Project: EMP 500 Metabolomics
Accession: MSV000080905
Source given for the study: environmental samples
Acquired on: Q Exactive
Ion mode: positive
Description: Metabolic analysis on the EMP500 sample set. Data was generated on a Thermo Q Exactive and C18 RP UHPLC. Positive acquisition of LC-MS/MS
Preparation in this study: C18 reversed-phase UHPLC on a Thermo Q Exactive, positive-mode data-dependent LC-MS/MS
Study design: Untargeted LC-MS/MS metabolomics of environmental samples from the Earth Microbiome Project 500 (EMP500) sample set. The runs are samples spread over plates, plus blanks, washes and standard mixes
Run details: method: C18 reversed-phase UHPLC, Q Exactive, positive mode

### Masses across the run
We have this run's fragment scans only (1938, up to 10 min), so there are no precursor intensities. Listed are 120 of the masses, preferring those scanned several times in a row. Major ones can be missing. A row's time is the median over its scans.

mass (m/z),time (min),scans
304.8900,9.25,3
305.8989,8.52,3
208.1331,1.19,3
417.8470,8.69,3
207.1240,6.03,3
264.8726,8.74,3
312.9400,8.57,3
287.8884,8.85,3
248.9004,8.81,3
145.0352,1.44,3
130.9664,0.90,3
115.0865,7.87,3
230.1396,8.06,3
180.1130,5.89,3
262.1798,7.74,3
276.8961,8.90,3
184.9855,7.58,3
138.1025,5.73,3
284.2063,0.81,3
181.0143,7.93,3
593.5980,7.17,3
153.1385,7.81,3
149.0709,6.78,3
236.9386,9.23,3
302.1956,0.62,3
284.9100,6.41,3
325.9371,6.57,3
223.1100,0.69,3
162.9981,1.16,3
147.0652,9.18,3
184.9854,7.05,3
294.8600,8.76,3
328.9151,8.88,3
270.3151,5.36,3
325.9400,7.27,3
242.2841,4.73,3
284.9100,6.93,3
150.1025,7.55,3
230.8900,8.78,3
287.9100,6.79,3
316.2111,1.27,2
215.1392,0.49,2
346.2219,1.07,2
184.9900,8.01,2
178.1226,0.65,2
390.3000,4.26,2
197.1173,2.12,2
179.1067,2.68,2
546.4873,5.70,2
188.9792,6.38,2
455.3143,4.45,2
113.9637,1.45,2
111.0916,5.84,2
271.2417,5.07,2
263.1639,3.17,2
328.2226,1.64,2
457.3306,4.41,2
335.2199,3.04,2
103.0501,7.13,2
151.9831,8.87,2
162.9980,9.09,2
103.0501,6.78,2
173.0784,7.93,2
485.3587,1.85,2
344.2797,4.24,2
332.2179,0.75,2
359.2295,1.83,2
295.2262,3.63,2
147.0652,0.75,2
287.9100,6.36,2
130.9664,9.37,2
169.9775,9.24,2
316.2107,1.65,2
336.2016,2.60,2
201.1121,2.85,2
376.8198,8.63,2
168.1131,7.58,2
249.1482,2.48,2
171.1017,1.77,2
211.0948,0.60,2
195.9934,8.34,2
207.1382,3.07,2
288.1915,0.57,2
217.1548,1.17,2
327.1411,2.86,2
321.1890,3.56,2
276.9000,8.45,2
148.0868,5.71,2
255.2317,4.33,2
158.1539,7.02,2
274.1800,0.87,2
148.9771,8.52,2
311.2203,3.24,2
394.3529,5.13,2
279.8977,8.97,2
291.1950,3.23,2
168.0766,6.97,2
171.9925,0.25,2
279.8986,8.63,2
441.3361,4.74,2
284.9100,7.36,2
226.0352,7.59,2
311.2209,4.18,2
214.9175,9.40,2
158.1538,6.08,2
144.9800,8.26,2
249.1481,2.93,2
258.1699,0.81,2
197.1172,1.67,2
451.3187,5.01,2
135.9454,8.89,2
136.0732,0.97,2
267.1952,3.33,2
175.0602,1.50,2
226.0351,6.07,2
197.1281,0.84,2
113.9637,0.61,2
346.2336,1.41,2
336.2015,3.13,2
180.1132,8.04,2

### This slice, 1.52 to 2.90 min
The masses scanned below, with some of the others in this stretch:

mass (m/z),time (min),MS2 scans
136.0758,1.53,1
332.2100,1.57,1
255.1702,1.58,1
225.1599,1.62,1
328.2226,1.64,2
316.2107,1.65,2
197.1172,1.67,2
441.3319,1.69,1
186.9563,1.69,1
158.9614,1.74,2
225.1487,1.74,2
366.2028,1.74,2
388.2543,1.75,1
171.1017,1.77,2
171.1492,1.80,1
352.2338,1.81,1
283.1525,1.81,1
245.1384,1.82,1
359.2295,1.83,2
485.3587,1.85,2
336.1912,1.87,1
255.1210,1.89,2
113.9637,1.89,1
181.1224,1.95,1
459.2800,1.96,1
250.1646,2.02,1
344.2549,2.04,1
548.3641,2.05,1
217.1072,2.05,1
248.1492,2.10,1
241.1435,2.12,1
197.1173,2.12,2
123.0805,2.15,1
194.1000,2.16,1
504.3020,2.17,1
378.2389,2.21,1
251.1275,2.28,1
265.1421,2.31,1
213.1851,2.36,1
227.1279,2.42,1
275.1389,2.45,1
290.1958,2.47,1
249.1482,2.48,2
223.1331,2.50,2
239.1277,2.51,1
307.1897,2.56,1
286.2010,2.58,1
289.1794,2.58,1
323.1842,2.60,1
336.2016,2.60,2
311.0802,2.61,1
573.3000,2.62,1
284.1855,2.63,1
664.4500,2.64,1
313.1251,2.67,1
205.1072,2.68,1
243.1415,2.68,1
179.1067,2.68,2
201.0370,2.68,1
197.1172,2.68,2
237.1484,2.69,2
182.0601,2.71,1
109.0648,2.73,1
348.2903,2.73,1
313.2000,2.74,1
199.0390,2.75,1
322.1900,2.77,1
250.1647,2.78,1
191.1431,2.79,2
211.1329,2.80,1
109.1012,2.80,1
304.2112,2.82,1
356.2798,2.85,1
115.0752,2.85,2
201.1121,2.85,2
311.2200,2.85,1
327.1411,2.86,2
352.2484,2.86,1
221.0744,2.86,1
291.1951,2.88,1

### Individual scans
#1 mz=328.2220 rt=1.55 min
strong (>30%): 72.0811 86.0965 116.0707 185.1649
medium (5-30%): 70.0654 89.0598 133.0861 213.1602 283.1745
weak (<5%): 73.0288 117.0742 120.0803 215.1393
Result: Likely formula C16H29N3O4 ([M+H]+, ion C16H30N3O4+). Likely class: Carboxylic acids and derivatives.
Fragment ions:
- 213.1602 C11H21N2O2+
- 185.1649 C10H21N2O+
- 116.0707 C5H10NO2+
- 86.0965 C5H12N+
- 72.0811 C4H10N+
- 70.0654 C4H8N+
Possible structures for C16H29N3O4 [M+H]+ (probability):
- Ile-Val-Pro, CCC(C)C(N)C(=O)NC(C(=O)N1CCCC1C(=O)O)C(C)C, p=0.10
- Val-Ile-Pro, CCC(C)C(NC(=O)C(N)C(C)C)C(=O)N1CCCC1C(=O)O, p=0.08
- Leu-Val-Pro, CC(C)CC(N)C(=O)NC(C(=O)N1CCCC1C(=O)O)C(C)C, p=0.06
- Val-Leu-Pro, CC(C)CC(NC(=O)C(N)C(C)C)C(=O)N1CCCC1C(=O)O, p=0.04
- none of these, p=0.72

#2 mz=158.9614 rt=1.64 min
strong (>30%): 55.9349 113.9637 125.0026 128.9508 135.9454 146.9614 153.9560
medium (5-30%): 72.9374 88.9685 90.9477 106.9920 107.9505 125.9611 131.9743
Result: Likely salt cluster ion.

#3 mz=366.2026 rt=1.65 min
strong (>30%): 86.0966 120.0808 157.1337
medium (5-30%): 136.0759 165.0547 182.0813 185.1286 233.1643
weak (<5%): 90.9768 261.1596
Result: Likely formula C18H27N3O5 ([M+H]+, ion C18H28N3O5+). Likely class: Polypeptides.
Fragment ions:
- 233.1643 C14H21N2O+
- 185.1286 C9H17N2O2+
- 182.0813 C9H12NO3+
- 165.0547 C9H9O3+
- 157.1337 C8H17N2O+
- 136.0759 C8H10NO+
- 120.0808 C8H10N+
- 86.0966 C5H12N+
Possible structures for C18H27N3O5 [M+H]+ (probability):
- Ile-Ala-Tyr, CCC(C)C(N)C(=O)NC(C)C(=O)NC(Cc1ccc(O)cc1)C(=O)O, p=0.17
- Ala-Ile-Tyr, CCC(C)C(NC(=O)C(C)N)C(=O)NC(Cc1ccc(O)cc1)C(=O)O, p=0.10
- Leu-Ala-Tyr, CC(C)CC(N)C(=O)NC(C)C(=O)NC(Cc1ccc(O)cc1)C(=O)O, p=0.06
- none of these, p=0.67

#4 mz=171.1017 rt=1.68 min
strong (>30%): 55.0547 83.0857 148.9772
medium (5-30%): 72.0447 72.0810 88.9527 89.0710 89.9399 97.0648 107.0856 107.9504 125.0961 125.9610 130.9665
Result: Likely formula C9H14O3 ([M+H]+, ion C9H15O3+). This scan alone may not settle the call.
Fragment ions:
- 125.0961 C8H13O+
- 107.0856 C8H11+
- 97.0648 C6H9O+
- 83.0857 C6H11+
- 55.0547 C4H7+

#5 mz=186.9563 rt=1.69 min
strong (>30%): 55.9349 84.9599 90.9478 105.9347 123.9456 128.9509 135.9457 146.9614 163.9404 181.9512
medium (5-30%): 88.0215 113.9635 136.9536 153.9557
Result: Likely inorganic or metal-containing ion.

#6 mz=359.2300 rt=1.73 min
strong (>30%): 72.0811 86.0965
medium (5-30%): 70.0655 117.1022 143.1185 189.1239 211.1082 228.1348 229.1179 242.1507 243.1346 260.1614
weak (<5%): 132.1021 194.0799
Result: [M+H]+ of C16H30N4O5; a weak lead is Leu-Gln-Val, CC(C)CC(N)C(=O)NC(CCC(N)=O)C(=O)NC(C(=O)O)C(C)C or something close to it.
Fragment ions:
- 260.1614 C11H22N3O4+
- 243.1346 C11H19N2O4+
- 242.1507 C11H20N3O3+
- 229.1179 C10H17N2O4+
- 228.1348 C10H18N3O3+
- 211.1082 C10H15N2O3+
- 189.1239 C8H17N2O3+
- 143.1185 C7H15N2O+
- 117.1022 C5H13N2O+
- 86.0965 C5H12N+
- 72.0811 C4H10N+
- 70.0655 C4H8N+
Possible structures for C16H30N4O5 [M+H]+ (probability):
- Leu-Gln-Val, CC(C)CC(N)C(=O)NC(CCC(N)=O)C(=O)NC(C(=O)O)C(C)C, p=0.07
- Val-Gln-Ile, CCC(C)C(NC(=O)C(CCC(N)=O)NC(=O)C(N)C(C)C)C(=O)O, p=0.05
- Val-Gln-Leu, CC(C)CC(NC(=O)C(CCC(N)=O)NC(=O)C(N)C(C)C)C(=O)O, p=0.04
- none of these, p=0.84

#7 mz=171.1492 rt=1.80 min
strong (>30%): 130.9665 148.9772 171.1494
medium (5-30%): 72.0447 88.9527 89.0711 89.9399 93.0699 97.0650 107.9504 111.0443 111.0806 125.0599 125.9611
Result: Tentative composition C9H19N2O+. Some main peaks are unassigned, so the spectrum may be mixed.

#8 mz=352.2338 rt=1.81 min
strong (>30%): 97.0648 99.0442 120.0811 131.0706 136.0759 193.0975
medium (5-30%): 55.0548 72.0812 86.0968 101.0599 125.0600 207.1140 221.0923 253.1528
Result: The ion is C16H34NO7+.
Fragment ions:
- 131.0706 C6H11O3+
- 125.0600 C7H9O2+
- 101.0599 C5H9O2+
- 99.0442 C5H7O2+
- 97.0648 C6H9O+
- 55.0548 C4H7+

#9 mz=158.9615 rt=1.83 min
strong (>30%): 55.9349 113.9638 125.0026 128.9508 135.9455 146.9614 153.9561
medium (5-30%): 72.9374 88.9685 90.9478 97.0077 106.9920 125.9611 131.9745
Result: Likely salt cluster ion.

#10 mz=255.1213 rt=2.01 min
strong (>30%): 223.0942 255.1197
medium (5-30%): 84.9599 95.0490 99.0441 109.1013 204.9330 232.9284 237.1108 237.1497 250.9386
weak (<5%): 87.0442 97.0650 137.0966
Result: Likely formula C11H20O5 ([M+Na]+, ion C11H20NaO5+).
Fragment ions:
- 255.1197 C11H20NaO5+ (precursor)
- 237.1108 C11H18NaO4+
- 223.0942 C10H16NaO4+
- 137.0966 C9H13O+
- 109.1013 C8H13+
- 99.0441 C5H7O2+
- 97.0650 C6H9O+
- 95.0490 C6H7O+
- 87.0442 C4H7O2+

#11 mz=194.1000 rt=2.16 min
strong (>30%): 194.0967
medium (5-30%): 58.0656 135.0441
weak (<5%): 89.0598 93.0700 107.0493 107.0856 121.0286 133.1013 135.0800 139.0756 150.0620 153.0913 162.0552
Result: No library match. No confident formula. By mass alone: 58.0656 C3H8N+.

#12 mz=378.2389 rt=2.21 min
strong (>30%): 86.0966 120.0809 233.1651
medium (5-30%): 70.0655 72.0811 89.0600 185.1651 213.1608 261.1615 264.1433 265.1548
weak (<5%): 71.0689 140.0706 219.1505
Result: Likely formula C20H31N3O4 ([M+H]+, ion C20H32N3O4+).
Fragment ions:
- 265.1548 C14H21N2O3+
- 233.1651 C14H21N2O+
- 213.1608 C11H21N2O2+
- 185.1651 C10H21N2O+
- 120.0809 C8H10N+
- 86.0966 C5H12N+
- 72.0811 C4H10N+
- 70.0655 C4H8N+
Possible structures for C20H31N3O4 [M+H]+ (probability):
- Ile-Phe-Val, CCC(C)C(N)C(=O)NC(Cc1ccccc1)C(=O)NC(C(=O)O)C(C)C, p=0.23
- Leu-Phe-Val, CC(C)CC(N)C(=O)NC(Cc1ccccc1)C(=O)NC(C(=O)O)C(C)C, p=0.05
- Leu-Val-Phe, CC(C)CC(N)C(=O)NC(C(=O)NC(Cc1ccccc1)C(=O)O)C(C)C, p=0.04
- none of these, p=0.68

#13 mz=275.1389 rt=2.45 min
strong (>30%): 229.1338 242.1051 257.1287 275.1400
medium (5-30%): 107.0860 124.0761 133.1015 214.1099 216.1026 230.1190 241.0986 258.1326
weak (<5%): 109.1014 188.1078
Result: Likely formula C15H18N2O3 ([M+H]+, ion C15H19N2O3+).
Fragment ions:
- 275.1400 C15H19N2O3+ (precursor)
- 257.1287 C15H17N2O2+
- 242.1051 C14H14N2O2+•
- 241.0986 C14H13N2O2+
- 229.1338 C14H17N2O+
- 216.1026 C13H14NO2+
- 214.1099 C13H14N2O+•
- 188.1078 C12H14NO+
- 133.1015 C10H13+
- 124.0761 C7H10NO+
- 109.1014 C8H13+
- 107.0860 C8H11+

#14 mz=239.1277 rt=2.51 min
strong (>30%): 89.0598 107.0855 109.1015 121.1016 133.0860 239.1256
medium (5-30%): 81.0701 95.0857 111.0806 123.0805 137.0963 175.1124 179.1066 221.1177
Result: Likely formula C13H18O4 ([M+H]+, ion C13H19O4+).
Fragment ions:
- 239.1256 C13H19O4+ (precursor)
- 221.1177 C13H17O3+
- 179.1066 C11H15O2+
- 175.1124 C12H15O+
- 137.0963 C9H13O+
- 133.0860 C6H13O3+
- 123.0805 C8H11O+
- 121.1016 C9H13+
- 111.0806 C7H11O+
- 109.1015 C8H13+
- 107.0855 C8H11+
- 95.0857 C7H11+
- 89.0598 C4H9O2+
- 81.0701 C6H9+
Possible structures for C13H18O4 [M+H]+ (probability):
- CC(=O)C12OC3CCCC(C)C3(C)C1OC2=O, p=0.05
- CC12C=CC3(OO1)C(C)(C)CCC(=O)C3(C)O2, p=0.05
- 6-(1-hydroxyethyl)-3,4-dihydroxy-2,2-dimethylchromane, CC(O)c1ccc2c(c1)C(O)C(O)C(C)(C)O2, p=0.04
- none of these, p=0.86

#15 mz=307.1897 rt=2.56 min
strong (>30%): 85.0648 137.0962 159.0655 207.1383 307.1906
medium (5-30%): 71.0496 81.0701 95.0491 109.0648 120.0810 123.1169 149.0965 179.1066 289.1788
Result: Formula only (level 4): ion C18H27O4+; adduct uncertain.
Fragment ions:
- 307.1906 C18H27O4+ (precursor)
- 289.1788 C18H25O3+
- 207.1383 C13H19O2+
- 179.1066 C11H15O2+
- 159.0655 C7H11O4+
- 149.0965 C10H13O+
- 137.0962 C9H13O+
- 123.1169 C9H15+
- 109.0648 C7H9O+
- 95.0491 C6H7O+
- 85.0648 C5H9O+
- 81.0701 C6H9+
- 71.0496 C4H7O+

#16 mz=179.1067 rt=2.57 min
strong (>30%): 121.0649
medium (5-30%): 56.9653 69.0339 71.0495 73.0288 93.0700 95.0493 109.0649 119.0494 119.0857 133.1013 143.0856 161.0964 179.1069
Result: The ion is C11H15O2+.
Fragment ions:
- 179.1069 C11H15O2+ (precursor)
- 161.0964 C11H13O+
- 143.0856 C11H11+
- 133.1013 C10H13+
- 121.0649 C8H9O+
- 119.0857 C9H11+
- 119.0494 C8H7O+
- 109.0649 C7H9O+
- 95.0493 C6H7O+
- 93.0700 C7H9+
- 73.0288 C3H5O2+
- 71.0495 C4H7O+
- 69.0339 C4H5O+

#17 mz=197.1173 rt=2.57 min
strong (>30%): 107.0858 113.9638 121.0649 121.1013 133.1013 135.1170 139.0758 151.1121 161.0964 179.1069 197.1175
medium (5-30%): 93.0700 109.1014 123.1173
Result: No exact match. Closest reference: 5-(6-Methyl-6-hydroxyheptyl)furan-2(5H)-one, CC(C)(O)CCCCCC1C=CC(=O)O1 ([M+H-H2O]+ 195.1380), shifted by +1.9793 (+O -CH2). That gives C11H17O3+. The link is tentative.
Fragment ions:
- 197.1175 C11H17O3+ (precursor)
- 179.1069 C11H15O2+
- 161.0964 C11H13O+
- 151.1121 C10H15O+
- 139.0758 C8H11O2+
- 135.1170 C10H15+
- 133.1013 C10H13+
- 123.1173 C9H15+
- 121.1013 C9H13+
- 121.0649 C8H9O+
- 109.1014 C8H13+
- 107.0858 C8H11+
- 93.0700 C7H9+

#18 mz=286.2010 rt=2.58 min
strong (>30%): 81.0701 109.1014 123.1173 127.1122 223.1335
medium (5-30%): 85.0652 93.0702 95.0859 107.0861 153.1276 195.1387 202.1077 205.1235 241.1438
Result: The ion is C15H28NO4+.
Fragment ions:
- 241.1438 C13H21O4+
- 223.1335 C13H19O3+
- 205.1235 C13H17O2+
- 202.1077 C9H16NO4+
- 195.1387 C12H19O2+
- 153.1276 C10H17O+
- 127.1122 C8H15O+
- 123.1173 C9H15+
- 109.1014 C8H13+
- 107.0861 C8H11+
- 95.0859 C7H11+
- 93.0702 C7H9+
- 85.0652 C5H9O+
- 81.0701 C6H9+

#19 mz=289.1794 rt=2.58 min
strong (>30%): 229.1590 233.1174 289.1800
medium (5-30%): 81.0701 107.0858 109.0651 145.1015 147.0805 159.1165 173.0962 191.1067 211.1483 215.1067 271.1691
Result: The ion is C18H25O3+.
Fragment ions:
- 289.1800 C18H25O3+ (precursor)
- 271.1691 C18H23O2+
- 233.1174 C14H17O3+
- 229.1590 C16H21O+
- 215.1067 C14H15O2+
- 211.1483 C16H19+
- 191.1067 C12H15O2+
- 173.0962 C12H13O+
- 159.1165 C12H15+
- 147.0805 C10H11O+
- 145.1015 C11H13+
- 109.0651 C7H9O+
- 107.0858 C8H11+
- 81.0701 C6H9+

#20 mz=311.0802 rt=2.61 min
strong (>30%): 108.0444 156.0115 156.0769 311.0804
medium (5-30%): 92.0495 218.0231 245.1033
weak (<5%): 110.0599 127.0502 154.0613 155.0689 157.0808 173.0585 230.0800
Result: Neutral formula C12H14N4O4S ([M+H]+); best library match Sulfadimethoxine, SMILES COc1cc(NS(=O)(=O)c2ccc(N)cc2)nc(OC)n1. Alternative with the same formula: Sulfadoxine (COc1ncnc(NS(=O)(=O)c2ccc(N)cc2)c1OC).
Fragment ions:
- 311.0804 C12H15N4O4S+ (precursor)
- 245.1033 C12H13N4O2+
- 218.0231 C6H8N3O4S+
- 156.0769 C6H10N3O2+
- 156.0115 C6H6NO2S+
- 154.0613 C6H8N3O2+
- 127.0502 C5H7N2O2+
- 110.0599 C6H8NO+
- 108.0444 C6H6NO+
- 92.0495 C6H6N+

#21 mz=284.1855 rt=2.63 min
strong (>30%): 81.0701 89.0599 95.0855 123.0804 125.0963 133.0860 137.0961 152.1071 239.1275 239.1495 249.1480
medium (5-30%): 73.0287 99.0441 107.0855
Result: The ion is C15H26NO4+.
Fragment ions:
- 249.1480 C15H21O3+
- 239.1275 C13H19O4+
- 152.1071 C9H14NO+
- 137.0961 C9H13O+
- 125.0963 C8H13O+
- 123.0804 C8H11O+
- 107.0855 C8H11+
- 99.0441 C5H7O2+
- 95.0855 C7H11+
- 81.0701 C6H9+
- 73.0287 C3H5O2+

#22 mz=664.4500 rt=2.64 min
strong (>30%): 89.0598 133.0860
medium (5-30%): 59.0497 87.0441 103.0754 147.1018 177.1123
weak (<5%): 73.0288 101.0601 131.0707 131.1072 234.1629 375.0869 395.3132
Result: Likely formula C30H62O14 ([M+NH4]+, ion C30H66NO14+).
Fragment ions:
- 177.1123 C8H17O4+
- 147.1018 C7H15O3+
- 133.0860 C6H13O3+
- 131.0707 C6H11O3+
- 103.0754 C5H11O2+
- 101.0601 C5H9O2+
- 89.0598 C4H9O2+
- 87.0441 C4H7O2+
- 59.0497 C3H7O+

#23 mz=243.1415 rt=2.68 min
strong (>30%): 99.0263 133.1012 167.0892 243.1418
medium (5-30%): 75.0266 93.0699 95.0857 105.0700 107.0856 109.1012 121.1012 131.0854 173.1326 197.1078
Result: The ion is C13H23O2S+.
Fragment ions:
- 243.1418 C13H23O2S+ (precursor)
- 173.1326 C13H17+
- 167.0892 C10H15S+
- 133.1012 C10H13+
- 131.0854 C10H11+
- 121.1012 C9H13+
- 109.1012 C8H13+
- 107.0856 C8H11+
- 105.0700 C8H9+
- 99.0263 C5H7S+
- 95.0857 C7H11+
- 93.0699 C7H9+
- 75.0266 C3H7S+

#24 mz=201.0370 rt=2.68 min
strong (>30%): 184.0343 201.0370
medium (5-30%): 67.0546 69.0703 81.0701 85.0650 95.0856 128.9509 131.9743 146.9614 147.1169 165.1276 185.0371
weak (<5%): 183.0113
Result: Tentative composition C12H9OS+.
Fragment ions:
- 201.0370 C12H9OS+ (precursor)
- 184.0343 C12H8S+•
Possible structures for C12H8OS [M+H]+ (probability):
- Dibenzothiophene 5-Oxide, [O-][s+]1c2ccccc2c2ccccc21, p=0.33
- none of these, p=0.67

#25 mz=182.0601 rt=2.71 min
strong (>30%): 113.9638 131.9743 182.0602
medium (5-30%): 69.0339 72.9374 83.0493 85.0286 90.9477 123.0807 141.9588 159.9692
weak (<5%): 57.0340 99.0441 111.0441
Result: Tentative composition C12H8NO+. This ion alone may not settle the call. Some main peaks are unassigned, so the spectrum may be mixed.

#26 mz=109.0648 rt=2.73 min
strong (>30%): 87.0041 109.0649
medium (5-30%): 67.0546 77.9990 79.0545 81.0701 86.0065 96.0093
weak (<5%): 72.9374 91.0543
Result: The ion is C7H9O+. This scan alone may not settle the call. Some main peaks are unassigned, so the spectrum may be mixed.

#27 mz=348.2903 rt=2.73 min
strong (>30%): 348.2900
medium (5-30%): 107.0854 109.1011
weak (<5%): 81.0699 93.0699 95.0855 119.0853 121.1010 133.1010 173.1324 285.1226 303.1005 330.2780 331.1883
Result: Tentative composition C22H38NO2+.
Fragment ions:
- 348.2900 C22H38NO2+ (precursor)
- 330.2780 C22H36NO+
- 173.1324 C13H17+
- 133.1010 C10H13+
- 121.1010 C9H13+
- 119.0853 C9H11+
- 109.1011 C8H13+
- 107.0854 C8H11+
- 95.0855 C7H11+
- 93.0699 C7H9+
- 81.0699 C6H9+

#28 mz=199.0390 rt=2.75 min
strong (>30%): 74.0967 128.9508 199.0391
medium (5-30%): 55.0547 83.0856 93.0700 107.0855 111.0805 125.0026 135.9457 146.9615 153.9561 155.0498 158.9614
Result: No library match. No confident formula. Losses from the precursor: CO2 to 155.0498. By mass alone: 55.0547 C4H7+.

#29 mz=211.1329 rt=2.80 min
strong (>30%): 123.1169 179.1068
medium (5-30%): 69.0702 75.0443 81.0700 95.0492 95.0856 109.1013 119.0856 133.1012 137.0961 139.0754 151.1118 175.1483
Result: The ion is C12H19O3+.
Fragment ions:
- 179.1068 C11H15O2+
- 151.1118 C10H15O+
- 139.0754 C8H11O2+
- 137.0961 C9H13O+
- 133.1012 C10H13+
- 123.1169 C9H15+
- 119.0856 C9H11+
- 109.1013 C8H13+
- 95.0856 C7H11+
- 95.0492 C6H7O+
- 81.0700 C6H9+
- 75.0443 C3H7O2+
- 69.0702 C5H9+

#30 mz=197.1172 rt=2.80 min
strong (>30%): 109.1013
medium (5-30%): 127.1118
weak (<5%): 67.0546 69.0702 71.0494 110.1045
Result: The ion is C11H17O3+.
Fragment ions:
- 127.1118 C8H15O+
- 109.1013 C8H13+
- 69.0702 C5H9+

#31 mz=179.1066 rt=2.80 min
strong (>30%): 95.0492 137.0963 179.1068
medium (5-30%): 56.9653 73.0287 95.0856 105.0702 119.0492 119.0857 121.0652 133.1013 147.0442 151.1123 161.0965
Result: The ion is C11H15O2+.
Fragment ions:
- 179.1068 C11H15O2+ (precursor)
- 161.0965 C11H13O+
- 151.1123 C10H15O+
- 137.0963 C9H13O+
- 133.1013 C10H13+
- 121.0652 C8H9O+
- 119.0857 C9H11+
- 119.0492 C8H7O+
- 105.0702 C8H9+
- 95.0856 C7H11+
- 95.0492 C6H7O+
- 73.0287 C3H5O2+

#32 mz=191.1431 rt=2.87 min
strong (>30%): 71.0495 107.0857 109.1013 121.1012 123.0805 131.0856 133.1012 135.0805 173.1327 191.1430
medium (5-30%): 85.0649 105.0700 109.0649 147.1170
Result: The ion is C13H19O+.
Fragment ions:
- 191.1430 C13H19O+ (precursor)
- 173.1327 C13H17+
- 147.1170 C11H15+
- 135.0805 C9H11O+
- 133.1012 C10H13+
- 131.0856 C10H11+
- 123.0805 C8H11O+
- 121.1012 C9H13+
- 109.1013 C8H13+
- 109.0649 C7H9O+
- 107.0857 C8H11+
- 105.0700 C8H9+
- 85.0649 C5H9O+
- 71.0495 C4H7O+

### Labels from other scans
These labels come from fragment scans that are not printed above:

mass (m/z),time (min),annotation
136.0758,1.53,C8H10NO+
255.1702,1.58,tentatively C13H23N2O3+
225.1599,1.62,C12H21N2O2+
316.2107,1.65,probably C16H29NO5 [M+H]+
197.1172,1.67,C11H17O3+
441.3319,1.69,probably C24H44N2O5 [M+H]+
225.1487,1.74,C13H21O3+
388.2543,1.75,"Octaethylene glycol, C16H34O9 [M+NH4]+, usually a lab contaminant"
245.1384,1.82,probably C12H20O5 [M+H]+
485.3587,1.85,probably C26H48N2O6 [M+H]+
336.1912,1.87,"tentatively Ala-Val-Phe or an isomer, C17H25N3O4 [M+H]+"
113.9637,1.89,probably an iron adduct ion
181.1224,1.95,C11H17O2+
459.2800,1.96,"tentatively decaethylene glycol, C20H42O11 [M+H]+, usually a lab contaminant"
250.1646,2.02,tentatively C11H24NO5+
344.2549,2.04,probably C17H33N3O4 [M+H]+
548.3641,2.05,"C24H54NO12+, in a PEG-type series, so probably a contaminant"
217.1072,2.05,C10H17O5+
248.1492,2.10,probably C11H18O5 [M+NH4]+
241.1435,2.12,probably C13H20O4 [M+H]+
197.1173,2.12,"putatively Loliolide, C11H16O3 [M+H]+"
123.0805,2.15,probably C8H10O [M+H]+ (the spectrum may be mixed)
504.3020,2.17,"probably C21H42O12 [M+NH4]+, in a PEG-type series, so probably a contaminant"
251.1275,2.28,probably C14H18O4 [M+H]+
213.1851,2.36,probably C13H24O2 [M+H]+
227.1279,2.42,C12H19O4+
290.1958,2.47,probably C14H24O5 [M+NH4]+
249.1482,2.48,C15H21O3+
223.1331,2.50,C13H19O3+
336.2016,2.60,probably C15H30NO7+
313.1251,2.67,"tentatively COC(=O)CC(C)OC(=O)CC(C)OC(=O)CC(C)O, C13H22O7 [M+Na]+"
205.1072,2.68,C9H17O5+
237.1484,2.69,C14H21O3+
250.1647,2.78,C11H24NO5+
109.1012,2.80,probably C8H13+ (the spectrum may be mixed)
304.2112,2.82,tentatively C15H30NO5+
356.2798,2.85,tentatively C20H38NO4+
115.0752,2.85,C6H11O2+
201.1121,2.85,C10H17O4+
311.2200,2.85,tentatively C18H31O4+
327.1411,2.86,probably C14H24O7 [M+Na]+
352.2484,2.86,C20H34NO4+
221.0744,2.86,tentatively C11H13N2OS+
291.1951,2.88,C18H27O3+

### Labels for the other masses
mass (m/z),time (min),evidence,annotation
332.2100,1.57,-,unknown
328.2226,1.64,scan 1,probably C16H29N3O4 [M+H]+
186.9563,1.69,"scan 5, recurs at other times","probably an inorganic or metal-containing ion (perhaps background, or a peak's tail)"
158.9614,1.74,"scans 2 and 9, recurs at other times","probably a salt cluster ion (perhaps background, or a peak's tail)"
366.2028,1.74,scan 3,probably C18H27N3O5 [M+H]+
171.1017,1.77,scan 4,probably C9H14O3 [M+H]+
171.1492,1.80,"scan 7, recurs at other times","tentatively C9H19N2O+ (the spectrum may be mixed) (perhaps background, or a peak's tail)"
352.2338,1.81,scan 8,C16H34NO7+
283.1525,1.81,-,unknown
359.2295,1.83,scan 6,"tentatively Leu-Gln-Val or an isomer, C16H30N4O5 [M+H]+"
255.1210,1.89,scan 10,probably C11H20O5 [M+Na]+
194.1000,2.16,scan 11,unknown
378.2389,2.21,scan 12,probably C20H31N3O4 [M+H]+
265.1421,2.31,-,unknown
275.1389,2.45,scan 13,probably C15H18N2O3 [M+H]+
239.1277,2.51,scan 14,probably C13H18O4 [M+H]+
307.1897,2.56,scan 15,C18H27O4+
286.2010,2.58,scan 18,C15H28NO4+
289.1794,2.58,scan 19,C18H25O3+
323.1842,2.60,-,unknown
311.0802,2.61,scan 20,"putatively Sulfadimethoxine or an isomer, C12H14N4O4S [M+H]+, often an added standard"
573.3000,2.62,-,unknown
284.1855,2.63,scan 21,C15H26NO4+
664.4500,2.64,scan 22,probably C30H62O14 [M+NH4]+
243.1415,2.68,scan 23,C13H23O2S+
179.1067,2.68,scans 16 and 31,C11H15O2+
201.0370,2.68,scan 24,tentatively C12H9OS+
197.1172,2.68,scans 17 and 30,C11H17O3+
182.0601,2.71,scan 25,tentatively C12H8NO+ (the spectrum may be mixed)
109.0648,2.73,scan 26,probably C7H9O+ (the spectrum may be mixed)
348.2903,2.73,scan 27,tentatively C22H38NO2+
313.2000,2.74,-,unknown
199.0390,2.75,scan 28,unknown
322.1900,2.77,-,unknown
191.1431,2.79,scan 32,C13H19O+
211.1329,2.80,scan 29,C12H19O3+